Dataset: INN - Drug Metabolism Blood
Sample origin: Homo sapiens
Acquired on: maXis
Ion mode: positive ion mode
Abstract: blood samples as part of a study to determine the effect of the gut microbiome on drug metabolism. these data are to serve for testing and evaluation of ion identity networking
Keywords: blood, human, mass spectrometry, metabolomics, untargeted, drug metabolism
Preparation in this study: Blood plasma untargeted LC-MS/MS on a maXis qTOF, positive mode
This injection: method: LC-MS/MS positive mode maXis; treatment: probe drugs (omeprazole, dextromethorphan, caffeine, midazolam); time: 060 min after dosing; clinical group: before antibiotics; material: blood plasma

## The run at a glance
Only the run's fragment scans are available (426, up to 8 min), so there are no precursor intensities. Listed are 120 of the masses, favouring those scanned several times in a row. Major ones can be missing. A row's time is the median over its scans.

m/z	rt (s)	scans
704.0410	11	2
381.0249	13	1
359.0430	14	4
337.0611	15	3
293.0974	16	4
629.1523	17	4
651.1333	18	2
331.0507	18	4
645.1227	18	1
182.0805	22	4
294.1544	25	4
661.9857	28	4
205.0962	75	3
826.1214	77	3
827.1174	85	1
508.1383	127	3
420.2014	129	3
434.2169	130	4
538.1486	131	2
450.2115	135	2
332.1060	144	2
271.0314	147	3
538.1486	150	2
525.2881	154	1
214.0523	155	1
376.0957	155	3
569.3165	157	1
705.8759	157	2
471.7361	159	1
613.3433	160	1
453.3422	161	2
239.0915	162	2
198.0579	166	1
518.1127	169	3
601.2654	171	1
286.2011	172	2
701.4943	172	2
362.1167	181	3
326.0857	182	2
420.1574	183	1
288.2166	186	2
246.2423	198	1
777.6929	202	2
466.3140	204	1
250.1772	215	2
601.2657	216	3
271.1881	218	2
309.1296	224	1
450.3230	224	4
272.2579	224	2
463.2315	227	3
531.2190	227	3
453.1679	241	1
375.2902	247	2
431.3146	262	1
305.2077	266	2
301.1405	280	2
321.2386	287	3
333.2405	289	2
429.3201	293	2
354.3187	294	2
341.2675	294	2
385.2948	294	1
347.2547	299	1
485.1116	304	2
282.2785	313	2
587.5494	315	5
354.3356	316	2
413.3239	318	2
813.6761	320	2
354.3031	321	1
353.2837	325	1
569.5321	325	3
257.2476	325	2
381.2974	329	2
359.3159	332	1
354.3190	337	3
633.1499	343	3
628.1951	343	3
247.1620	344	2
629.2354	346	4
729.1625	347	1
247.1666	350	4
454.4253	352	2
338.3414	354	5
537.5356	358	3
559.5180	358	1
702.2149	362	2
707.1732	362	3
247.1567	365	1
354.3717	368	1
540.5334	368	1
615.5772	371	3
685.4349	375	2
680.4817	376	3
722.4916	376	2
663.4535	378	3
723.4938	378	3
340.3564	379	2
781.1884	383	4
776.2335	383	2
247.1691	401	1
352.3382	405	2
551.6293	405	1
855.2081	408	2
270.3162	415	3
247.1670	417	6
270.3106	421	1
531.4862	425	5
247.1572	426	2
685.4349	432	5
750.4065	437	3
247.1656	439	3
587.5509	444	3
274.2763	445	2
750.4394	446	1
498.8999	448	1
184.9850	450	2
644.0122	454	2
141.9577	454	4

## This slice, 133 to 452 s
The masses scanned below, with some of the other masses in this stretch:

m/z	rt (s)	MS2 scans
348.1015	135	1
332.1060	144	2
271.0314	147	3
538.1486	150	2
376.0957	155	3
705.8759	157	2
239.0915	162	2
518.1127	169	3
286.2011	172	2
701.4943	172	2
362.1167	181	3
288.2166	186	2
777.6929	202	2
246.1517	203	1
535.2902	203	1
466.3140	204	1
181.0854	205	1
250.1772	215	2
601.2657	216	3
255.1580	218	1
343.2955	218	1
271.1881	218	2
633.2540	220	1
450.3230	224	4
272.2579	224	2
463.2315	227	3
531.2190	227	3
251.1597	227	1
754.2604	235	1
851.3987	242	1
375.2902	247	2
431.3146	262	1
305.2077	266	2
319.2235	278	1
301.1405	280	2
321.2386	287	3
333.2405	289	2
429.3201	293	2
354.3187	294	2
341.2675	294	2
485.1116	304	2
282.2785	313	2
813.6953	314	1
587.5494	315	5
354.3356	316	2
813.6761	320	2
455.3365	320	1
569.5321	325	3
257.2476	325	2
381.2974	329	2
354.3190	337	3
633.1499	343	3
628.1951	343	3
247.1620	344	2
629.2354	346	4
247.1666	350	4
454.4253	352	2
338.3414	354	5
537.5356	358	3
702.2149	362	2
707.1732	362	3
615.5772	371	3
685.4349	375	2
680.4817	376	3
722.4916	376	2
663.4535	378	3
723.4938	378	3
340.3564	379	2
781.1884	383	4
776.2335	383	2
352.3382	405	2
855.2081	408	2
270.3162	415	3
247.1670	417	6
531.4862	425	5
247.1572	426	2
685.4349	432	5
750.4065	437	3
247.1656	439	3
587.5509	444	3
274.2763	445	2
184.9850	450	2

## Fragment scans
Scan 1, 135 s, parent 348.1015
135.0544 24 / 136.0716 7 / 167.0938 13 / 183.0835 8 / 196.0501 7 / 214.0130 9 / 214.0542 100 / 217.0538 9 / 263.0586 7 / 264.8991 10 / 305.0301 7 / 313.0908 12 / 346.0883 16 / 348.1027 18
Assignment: Likely formula C16H17N3O4S ([M+H]+, ion C16H18N3O4S+). Estimated probability 0.93. Class: Benzimidazoles. A better scan would help confirm this.
Peak assignments: 348.1027 precursor | 217.0538 C9H13O4S+ loss of C7H5N3 | 214.0542 C9H12NO3S+ loss of C7H6N2O | 196.0501 C11H6N3O+ loss of C5H12O3S | 183.0835 C10H15OS+ loss of C6H3N3O3 | 136.0716 C3H10N3O3+ | 135.0544 C7H7N2O+
Structure candidates for C16H17N3O4S [M+H]+, most likely first: COc1c(CO)cnc(CS(=O)c2nc3ccc(O)cc3[nH]2)c1C (in silico) 0.11 | not listed 0.89

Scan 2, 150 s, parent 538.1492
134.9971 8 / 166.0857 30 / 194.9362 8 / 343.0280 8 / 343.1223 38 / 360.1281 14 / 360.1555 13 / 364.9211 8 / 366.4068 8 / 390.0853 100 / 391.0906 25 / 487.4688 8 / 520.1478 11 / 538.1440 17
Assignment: [M+H]+ of C23H27N3O10S; probably COc1ccc2nc(S(=O)Cc3ncc(COC4OC(C(=O)O)C(O)C(O)C4O)c(OC)c3C)[nH]c2c1 or a near isomer. Estimated probability 0.74. Class: Benzimidazoles.
Peak assignments: 538.1440 precursor | 343.1223 C16H23O6S+ loss of C7H5N3O4 | 343.0280 C17H11O6S+ loss of C6H17N3O4 | 166.0857 C9H12NO2+
Structure candidates for C23H27N3O10S [M+H]+, most likely first: COc1ccc2nc(S(=O)Cc3ncc(COC4OC(C(=O)O)C(O)C(O)C4O)c(OC)c3C)[nH]c2c1 0.45 | not listed 0.55

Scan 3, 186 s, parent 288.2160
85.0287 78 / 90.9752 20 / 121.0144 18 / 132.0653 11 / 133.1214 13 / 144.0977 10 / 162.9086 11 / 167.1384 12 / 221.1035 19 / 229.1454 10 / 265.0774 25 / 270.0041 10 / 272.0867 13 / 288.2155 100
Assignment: Best ion formula, uncertain: C15H30NO4+.

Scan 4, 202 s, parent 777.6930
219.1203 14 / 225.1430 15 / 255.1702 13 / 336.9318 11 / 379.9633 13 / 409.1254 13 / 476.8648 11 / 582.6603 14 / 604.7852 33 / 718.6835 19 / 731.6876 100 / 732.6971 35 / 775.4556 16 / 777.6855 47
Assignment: The ion is C47H94NaO6+. A better scan would help confirm this.

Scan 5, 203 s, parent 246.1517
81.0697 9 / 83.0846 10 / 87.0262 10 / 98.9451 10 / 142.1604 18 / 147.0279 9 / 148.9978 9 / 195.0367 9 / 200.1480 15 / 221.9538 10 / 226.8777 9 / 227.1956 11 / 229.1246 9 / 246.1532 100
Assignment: Tentatively 2-octyl-1,3-thiazolidine-4-carboxylic acid, CCCCCCCCC1NC(C(=O)O)CS1 (C12H23NO2S, [M+H]+). Estimated probability 0.63. Class: Carboxylic acids and derivatives. A better scan would help confirm this.
Peak assignments: 246.1532 precursor | 229.1246 C12H21O2S+ loss of NH3 | 200.1480 C11H22NS+ loss of CH2O2 | 142.1604 C9H20N+ loss of C3H4O2S | 87.0262 C4H7S+ loss of C8H17NO2 | 83.0846 C6H11+ loss of C6H13NO2S | 81.0697 C6H9+ loss of C6H15NO2S
Structure candidates for C12H23NO2S [M+H]+, most likely first: 2-octyl-1,3-thiazolidine-4-carboxylic acid, CCCCCCCCC1NC(C(=O)O)CS1 0.63 | not listed 0.37

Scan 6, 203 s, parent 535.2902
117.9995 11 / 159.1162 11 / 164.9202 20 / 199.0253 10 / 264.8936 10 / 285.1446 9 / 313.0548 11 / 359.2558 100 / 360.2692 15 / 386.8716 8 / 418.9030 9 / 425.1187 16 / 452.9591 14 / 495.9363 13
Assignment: Best ion formula, uncertain: C27H44NaO9+. A better scan would help confirm this. Estimated probability 0.76.
Peak assignments: 359.2558 C21H36NaO3+ loss of C6H8O6 | 285.1446 C16H22NaO3+ | 199.0253 C8H7O6+

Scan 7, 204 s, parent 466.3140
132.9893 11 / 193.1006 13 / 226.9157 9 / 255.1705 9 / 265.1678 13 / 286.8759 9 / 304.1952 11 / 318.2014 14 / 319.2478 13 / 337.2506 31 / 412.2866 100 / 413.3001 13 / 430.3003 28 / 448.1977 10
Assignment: [M+H]+ of C26H43NO6; a weak lead is glycocholic acid, CC(CCC(=O)NCC(=O)O)C1CCC2C3C(O)CC4CC(O)CCC4(C)C3CC(O)C12C or something close to it. Estimated probability 0.56. Class: Steroids and steroid derivatives.
Peak assignments: 430.3003 C26H40NO4+ loss of 2 H2O | 412.2866 C26H38NO3+ loss of 3 H2O | 337.2506 C24H33O+ | 319.2478 C17H35O5+ loss of C9H9NO | 193.1006 C15H13+
Structure candidates for C26H43NO6 [M+H]+, most likely first: glycocholic acid, CC(CCC(=O)NCC(=O)O)C1CCC2C3C(O)CC4CC(O)CCC4(C)C3CC(O)C12C 0.07 | glycohyocholic acid, CC(CCC(=O)NCC(=O)O)C1CCC2C3C(O)C(O)C4CC(O)CCC4(C)C3CCC12C 0.06 | CC(CCC(=O)NCC(=O)O)C1CCC2C3(O)CCC4CC(O)CCC4(C)C3CC(O)C12C 0.05 | not listed 0.82

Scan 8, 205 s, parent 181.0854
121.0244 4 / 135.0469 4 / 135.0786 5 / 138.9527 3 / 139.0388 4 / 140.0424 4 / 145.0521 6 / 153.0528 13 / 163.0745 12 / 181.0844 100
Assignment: Best ion formula, uncertain: C10H13O3+. Estimated probability 0.66.
Peak assignments: 181.0844 precursor | 163.0745 C10H11O2+ loss of H2O | 153.0528 C8H9O3+ loss of C2H4 | 139.0388 C7H7O3+ loss of C3H6 | 135.0786 C9H11O+ loss of CH2O2
Structure candidates for C10H12O3 [M+H]+, most likely first: 2-ethoxy-6,7-dihydro-5H-1-benzofuran-4-one, CCOc1cc2c(o1)CCCC2=O 0.13 | not listed 0.87

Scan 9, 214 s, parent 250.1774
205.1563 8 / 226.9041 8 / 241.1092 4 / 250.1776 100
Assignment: Best ion formula, uncertain: C15H24NO2+. A better scan would help confirm this.

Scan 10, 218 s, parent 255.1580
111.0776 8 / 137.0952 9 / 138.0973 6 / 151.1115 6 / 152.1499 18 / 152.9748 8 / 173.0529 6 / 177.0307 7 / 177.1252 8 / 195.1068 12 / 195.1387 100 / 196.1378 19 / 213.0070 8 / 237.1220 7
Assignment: Likely formula C14H22O4 ([M+H]+, ion C14H23O4+). A better scan would help confirm this. Estimated probability 0.72.
Peak assignments: 195.1387 C12H19O2+ loss of C2H4O2 | 151.1115 C10H15O+ loss of C4H8O3 | 137.0952 C9H13O+ loss of C5H10O3

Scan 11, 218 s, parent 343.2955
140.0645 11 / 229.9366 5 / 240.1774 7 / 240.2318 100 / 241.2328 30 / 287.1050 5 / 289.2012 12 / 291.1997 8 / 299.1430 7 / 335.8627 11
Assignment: Best ion formula, uncertain: C19H39N2O3+. Estimated probability 0.82.
Peak assignments: 240.2318 C15H30NO+ loss of C4H9NO2

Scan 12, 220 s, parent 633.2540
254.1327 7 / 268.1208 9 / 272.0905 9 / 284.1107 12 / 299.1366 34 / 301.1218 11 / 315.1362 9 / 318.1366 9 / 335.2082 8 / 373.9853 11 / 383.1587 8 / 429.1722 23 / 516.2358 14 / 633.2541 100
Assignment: No annotation.

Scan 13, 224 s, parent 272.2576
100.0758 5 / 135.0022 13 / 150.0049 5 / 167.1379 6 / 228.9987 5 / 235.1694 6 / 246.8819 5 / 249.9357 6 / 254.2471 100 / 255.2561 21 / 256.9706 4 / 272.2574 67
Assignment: The ion is C16H34NO2+. A better scan would help confirm this. Estimated probability 0.95.
Peak assignments: 272.2574 precursor | 254.2471 C16H32NO+ loss of H2O | 100.0758 C5H10NO+ loss of C11H24O
Structure candidates for C16H33NO2 [M+H]+, most likely first: 3-dehydrohexadecasphinganine, CCCCCCCCCCCCCC(=O)C(N)CO 0.14 | not listed 0.86

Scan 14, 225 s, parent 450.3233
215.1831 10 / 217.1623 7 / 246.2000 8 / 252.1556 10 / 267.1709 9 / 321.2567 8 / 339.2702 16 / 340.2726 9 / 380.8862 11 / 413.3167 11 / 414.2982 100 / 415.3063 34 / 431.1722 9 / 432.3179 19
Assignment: Likely formula C26H43NO5 ([M+H]+, ion C26H44NO5+). Estimated probability 0.88. Class: Steroids and steroid derivatives.
Peak assignments: 414.2982 C26H40NO3+ loss of 2 H2O | 339.2702 C24H35O+ | 321.2567 C24H33+

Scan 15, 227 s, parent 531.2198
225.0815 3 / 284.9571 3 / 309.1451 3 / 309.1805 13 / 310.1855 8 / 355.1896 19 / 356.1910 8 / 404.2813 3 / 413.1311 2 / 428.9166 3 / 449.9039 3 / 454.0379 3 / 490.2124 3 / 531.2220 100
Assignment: Best ion formula, uncertain: C26H36NaO10+. Estimated probability 0.62.
Peak assignments: 531.2220 precursor | 309.1805 C19H26NaO2+

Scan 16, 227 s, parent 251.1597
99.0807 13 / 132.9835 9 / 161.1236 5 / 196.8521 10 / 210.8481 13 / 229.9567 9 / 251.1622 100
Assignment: Best ion formula, uncertain: C13H24NaO3+. This ion alone may not settle the call.

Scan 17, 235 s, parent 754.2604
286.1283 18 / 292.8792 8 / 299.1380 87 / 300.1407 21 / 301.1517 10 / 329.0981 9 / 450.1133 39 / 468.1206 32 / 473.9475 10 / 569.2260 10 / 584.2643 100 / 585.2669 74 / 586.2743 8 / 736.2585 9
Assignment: Ranked ion formulas (unconfirmed): C27H48NO23+ 0.27.

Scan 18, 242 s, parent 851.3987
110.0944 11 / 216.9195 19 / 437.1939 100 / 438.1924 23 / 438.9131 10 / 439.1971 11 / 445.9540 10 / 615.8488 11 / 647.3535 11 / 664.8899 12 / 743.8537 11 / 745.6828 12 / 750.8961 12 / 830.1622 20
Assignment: Best ion formula, uncertain: C48H60NaO12+. A better scan would help confirm this.

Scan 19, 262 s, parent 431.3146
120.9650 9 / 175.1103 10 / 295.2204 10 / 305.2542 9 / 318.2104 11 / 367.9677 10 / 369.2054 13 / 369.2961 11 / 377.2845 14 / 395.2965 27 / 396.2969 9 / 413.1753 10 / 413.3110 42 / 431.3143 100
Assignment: Best ion formula, uncertain: C27H43O4+.

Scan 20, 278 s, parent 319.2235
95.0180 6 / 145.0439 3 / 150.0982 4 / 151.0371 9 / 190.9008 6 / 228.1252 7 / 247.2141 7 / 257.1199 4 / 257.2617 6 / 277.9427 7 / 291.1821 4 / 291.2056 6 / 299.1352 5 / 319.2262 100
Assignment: Best ion formula, uncertain: C20H31O3+. A better scan would help confirm this.

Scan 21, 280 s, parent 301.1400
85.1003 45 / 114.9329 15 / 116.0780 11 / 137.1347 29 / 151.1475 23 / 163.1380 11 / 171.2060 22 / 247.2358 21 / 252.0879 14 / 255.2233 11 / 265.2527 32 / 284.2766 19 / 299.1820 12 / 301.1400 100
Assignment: Best ion formula, uncertain: C16H22NaO4+. A better scan would help confirm this. Much of the strong signal is not assigned to this ion.

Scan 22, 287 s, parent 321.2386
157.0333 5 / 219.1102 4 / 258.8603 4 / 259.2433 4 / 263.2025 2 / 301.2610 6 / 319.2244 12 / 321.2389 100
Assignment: The ion is C20H33O3+. A better scan would help confirm this.

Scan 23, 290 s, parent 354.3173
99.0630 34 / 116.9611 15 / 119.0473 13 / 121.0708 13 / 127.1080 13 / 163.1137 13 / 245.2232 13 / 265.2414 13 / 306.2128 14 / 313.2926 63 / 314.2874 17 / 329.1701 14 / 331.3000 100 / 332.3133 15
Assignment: Best ion formula, uncertain: C23H41NNa+. This ion alone may not settle the call. Much of the strong signal is not assigned to this ion.

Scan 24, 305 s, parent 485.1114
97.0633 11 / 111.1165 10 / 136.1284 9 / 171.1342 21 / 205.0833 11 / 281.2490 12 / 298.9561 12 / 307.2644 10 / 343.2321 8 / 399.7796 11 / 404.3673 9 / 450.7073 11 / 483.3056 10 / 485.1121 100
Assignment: Best ion formula, uncertain: C23H21F3N2NaO3S+. This ion alone may not settle the call.

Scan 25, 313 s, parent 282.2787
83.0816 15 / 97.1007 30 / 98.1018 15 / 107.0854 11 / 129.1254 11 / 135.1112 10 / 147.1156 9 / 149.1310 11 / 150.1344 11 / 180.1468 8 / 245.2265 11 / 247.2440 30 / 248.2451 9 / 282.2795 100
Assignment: Tentatively the lipid FA 18:1 amide (C18H35NO, [M+H]+).

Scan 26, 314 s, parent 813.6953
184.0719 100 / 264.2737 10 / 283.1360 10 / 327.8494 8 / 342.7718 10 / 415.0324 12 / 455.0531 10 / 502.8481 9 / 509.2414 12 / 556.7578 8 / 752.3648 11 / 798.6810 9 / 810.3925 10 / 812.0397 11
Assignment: Tentatively the lipid SM 42:2;O2 (C47H93N2O6P, [M+H]+). A better scan would help confirm this. Estimated probability 0.63.
Peak assignments: 184.0719 C5H15NO4P+

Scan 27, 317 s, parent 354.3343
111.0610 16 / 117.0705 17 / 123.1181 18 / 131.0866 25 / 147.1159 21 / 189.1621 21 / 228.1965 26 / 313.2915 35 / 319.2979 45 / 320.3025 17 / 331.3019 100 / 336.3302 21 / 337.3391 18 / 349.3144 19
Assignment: The ion is C22H44NO2+. A better scan would help confirm this. Much of the strong signal is not assigned to this ion.

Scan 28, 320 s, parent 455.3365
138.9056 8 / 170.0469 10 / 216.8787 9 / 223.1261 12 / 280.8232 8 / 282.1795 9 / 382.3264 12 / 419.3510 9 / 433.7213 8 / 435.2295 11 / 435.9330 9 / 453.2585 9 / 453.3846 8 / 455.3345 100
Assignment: Best ion formula, uncertain: C24H48NaO6+. This ion alone may not settle the call.

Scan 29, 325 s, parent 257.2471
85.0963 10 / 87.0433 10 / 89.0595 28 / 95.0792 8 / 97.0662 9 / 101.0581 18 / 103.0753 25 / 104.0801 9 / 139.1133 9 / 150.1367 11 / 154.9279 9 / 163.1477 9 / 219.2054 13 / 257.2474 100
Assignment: Likely formula C16H32O2 ([M+H]+, ion C16H33O2+). Estimated probability 0.84.
Peak assignments: 257.2474 precursor | 139.1133 C9H15O+ | 103.0753 C5H11O2+ loss of C11H22 | 101.0581 C5H9O2+ loss of C11H24 | 97.0662 C6H9O+ | 87.0433 C4H7O2+ loss of C12H26
Structure candidates for C16H32O2 [M+H]+, most likely first: Methyl pentadecanoate, CCCCCCCCCCCCCCC(=O)OC 0.22 | Ethyl myristate, CCCCCCCCCCCCCC(=O)OCC 0.11 | Palmitic acid, CCCCCCCCCCCCCCCC(=O)O 0.05 | not listed 0.62

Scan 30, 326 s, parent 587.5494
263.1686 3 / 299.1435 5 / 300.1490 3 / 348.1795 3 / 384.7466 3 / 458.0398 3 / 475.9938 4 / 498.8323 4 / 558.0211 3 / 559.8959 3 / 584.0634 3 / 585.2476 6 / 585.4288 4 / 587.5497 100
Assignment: The ion is C36H72N2NaO2+. This ion alone may not settle the call.

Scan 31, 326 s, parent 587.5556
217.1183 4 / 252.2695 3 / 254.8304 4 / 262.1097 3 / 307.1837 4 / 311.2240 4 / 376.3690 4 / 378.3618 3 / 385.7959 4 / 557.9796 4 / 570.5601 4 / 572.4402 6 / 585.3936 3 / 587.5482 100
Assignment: Best ion formula, uncertain: C36H72N2NaO2+. This ion alone may not settle the call.

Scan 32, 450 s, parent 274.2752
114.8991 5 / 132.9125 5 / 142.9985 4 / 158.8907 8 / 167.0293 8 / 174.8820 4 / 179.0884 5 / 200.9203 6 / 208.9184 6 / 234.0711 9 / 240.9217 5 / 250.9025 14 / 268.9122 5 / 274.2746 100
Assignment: Best ion formula, uncertain: C16H36NO2+. A better scan would help confirm this.

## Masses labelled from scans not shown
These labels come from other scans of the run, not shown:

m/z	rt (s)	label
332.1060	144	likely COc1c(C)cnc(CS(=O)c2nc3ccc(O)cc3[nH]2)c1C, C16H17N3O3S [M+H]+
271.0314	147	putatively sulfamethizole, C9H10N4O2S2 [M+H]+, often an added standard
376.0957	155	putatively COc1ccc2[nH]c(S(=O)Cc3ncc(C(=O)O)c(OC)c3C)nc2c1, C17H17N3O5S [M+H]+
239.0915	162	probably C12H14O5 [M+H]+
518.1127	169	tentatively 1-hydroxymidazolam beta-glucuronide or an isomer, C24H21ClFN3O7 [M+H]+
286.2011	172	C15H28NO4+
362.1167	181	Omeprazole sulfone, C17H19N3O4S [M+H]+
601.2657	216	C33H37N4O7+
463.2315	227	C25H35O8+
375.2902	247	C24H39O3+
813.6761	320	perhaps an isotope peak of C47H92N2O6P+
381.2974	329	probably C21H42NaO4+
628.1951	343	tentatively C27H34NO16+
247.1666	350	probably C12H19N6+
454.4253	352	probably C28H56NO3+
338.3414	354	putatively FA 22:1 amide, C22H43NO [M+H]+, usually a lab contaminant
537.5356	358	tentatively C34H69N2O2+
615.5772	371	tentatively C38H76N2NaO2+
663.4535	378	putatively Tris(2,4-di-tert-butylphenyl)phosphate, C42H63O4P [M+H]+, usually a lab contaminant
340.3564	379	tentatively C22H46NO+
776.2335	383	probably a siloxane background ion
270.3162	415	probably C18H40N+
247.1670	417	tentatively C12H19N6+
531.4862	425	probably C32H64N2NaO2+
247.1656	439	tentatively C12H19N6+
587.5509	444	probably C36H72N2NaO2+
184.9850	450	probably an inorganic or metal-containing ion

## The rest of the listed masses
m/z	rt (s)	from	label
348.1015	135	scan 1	probably C16H17N3O4S [M+H]+
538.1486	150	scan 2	likely COc1ccc2nc(S(=O)Cc3ncc(COC4OC(C(=O)O)C(O)C(O)C4O)c(OC)c3C)[nH]c2c1 or an isomer, C23H27N3O10S [M+H]+
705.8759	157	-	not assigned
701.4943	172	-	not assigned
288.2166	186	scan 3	tentatively C15H30NO4+
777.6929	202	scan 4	probably C47H94NaO6+
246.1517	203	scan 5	tentatively 2-octyl-1,3-thiazolidine-4-carboxylic acid, C12H23NO2S [M+H]+
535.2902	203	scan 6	tentatively C27H44NaO9+
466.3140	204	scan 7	tentatively glycocholic acid or an isomer, C26H43NO6 [M+H]+
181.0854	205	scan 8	tentatively C10H13O3+
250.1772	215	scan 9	tentatively C15H24NO2+
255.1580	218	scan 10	probably C14H22O4 [M+H]+
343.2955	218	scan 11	tentatively C19H39N2O3+
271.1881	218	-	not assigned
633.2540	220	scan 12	not assigned
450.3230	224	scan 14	probably C26H43NO5 [M+H]+
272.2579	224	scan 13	probably C16H34NO2+
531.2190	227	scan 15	tentatively C26H36NaO10+
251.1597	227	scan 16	tentatively C13H24NaO3+
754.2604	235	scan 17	not assigned
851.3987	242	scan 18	tentatively C48H60NaO12+
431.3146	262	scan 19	tentatively C27H43O4+
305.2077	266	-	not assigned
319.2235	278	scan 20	tentatively C20H31O3+
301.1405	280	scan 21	tentatively C16H22NaO4+ (the spectrum may be mixed)
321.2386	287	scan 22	probably C20H33O3+
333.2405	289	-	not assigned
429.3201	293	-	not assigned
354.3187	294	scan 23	tentatively C23H41NNa+ (the spectrum may be mixed)
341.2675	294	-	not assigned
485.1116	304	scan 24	tentatively C23H21F3N2NaO3S+
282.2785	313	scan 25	tentatively FA 18:1 amide, C18H35NO [M+H]+, usually a lab contaminant
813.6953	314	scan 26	tentatively SM 42:2;O2, C47H93N2O6P [M+H]+
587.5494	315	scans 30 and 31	probably C36H72N2NaO2+
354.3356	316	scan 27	probably C22H44NO2+ (the spectrum may be mixed)
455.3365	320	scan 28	tentatively C24H48NaO6+
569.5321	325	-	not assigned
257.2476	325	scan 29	probably C16H32O2 [M+H]+
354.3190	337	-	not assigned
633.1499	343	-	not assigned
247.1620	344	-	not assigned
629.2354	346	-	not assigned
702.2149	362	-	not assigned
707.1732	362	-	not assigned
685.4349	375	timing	probably [M+Na]+ of the molecule that gives 663.4535 (putatively Tris(2,4-di-tert-butylphenyl)phosphate), usually a lab contaminant
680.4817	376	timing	probably [M+NH4]+ of the molecule that gives 663.4535 (putatively Tris(2,4-di-tert-butylphenyl)phosphate), usually a lab contaminant
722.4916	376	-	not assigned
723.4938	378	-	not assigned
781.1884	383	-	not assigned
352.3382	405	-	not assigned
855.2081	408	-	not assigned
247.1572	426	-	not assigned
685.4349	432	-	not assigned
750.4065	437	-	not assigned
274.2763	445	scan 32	tentatively C16H36NO2+

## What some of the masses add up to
- At 378 s, 3 masses probably come from one molecule, putatively Tris(2,4-di-tert-butylphenyl)phosphate (C42H63O4P), usually a lab contaminant: 663.4535 [M+H]+, 685.4349 [M+Na]+ and 680.4817 [M+NH4]+.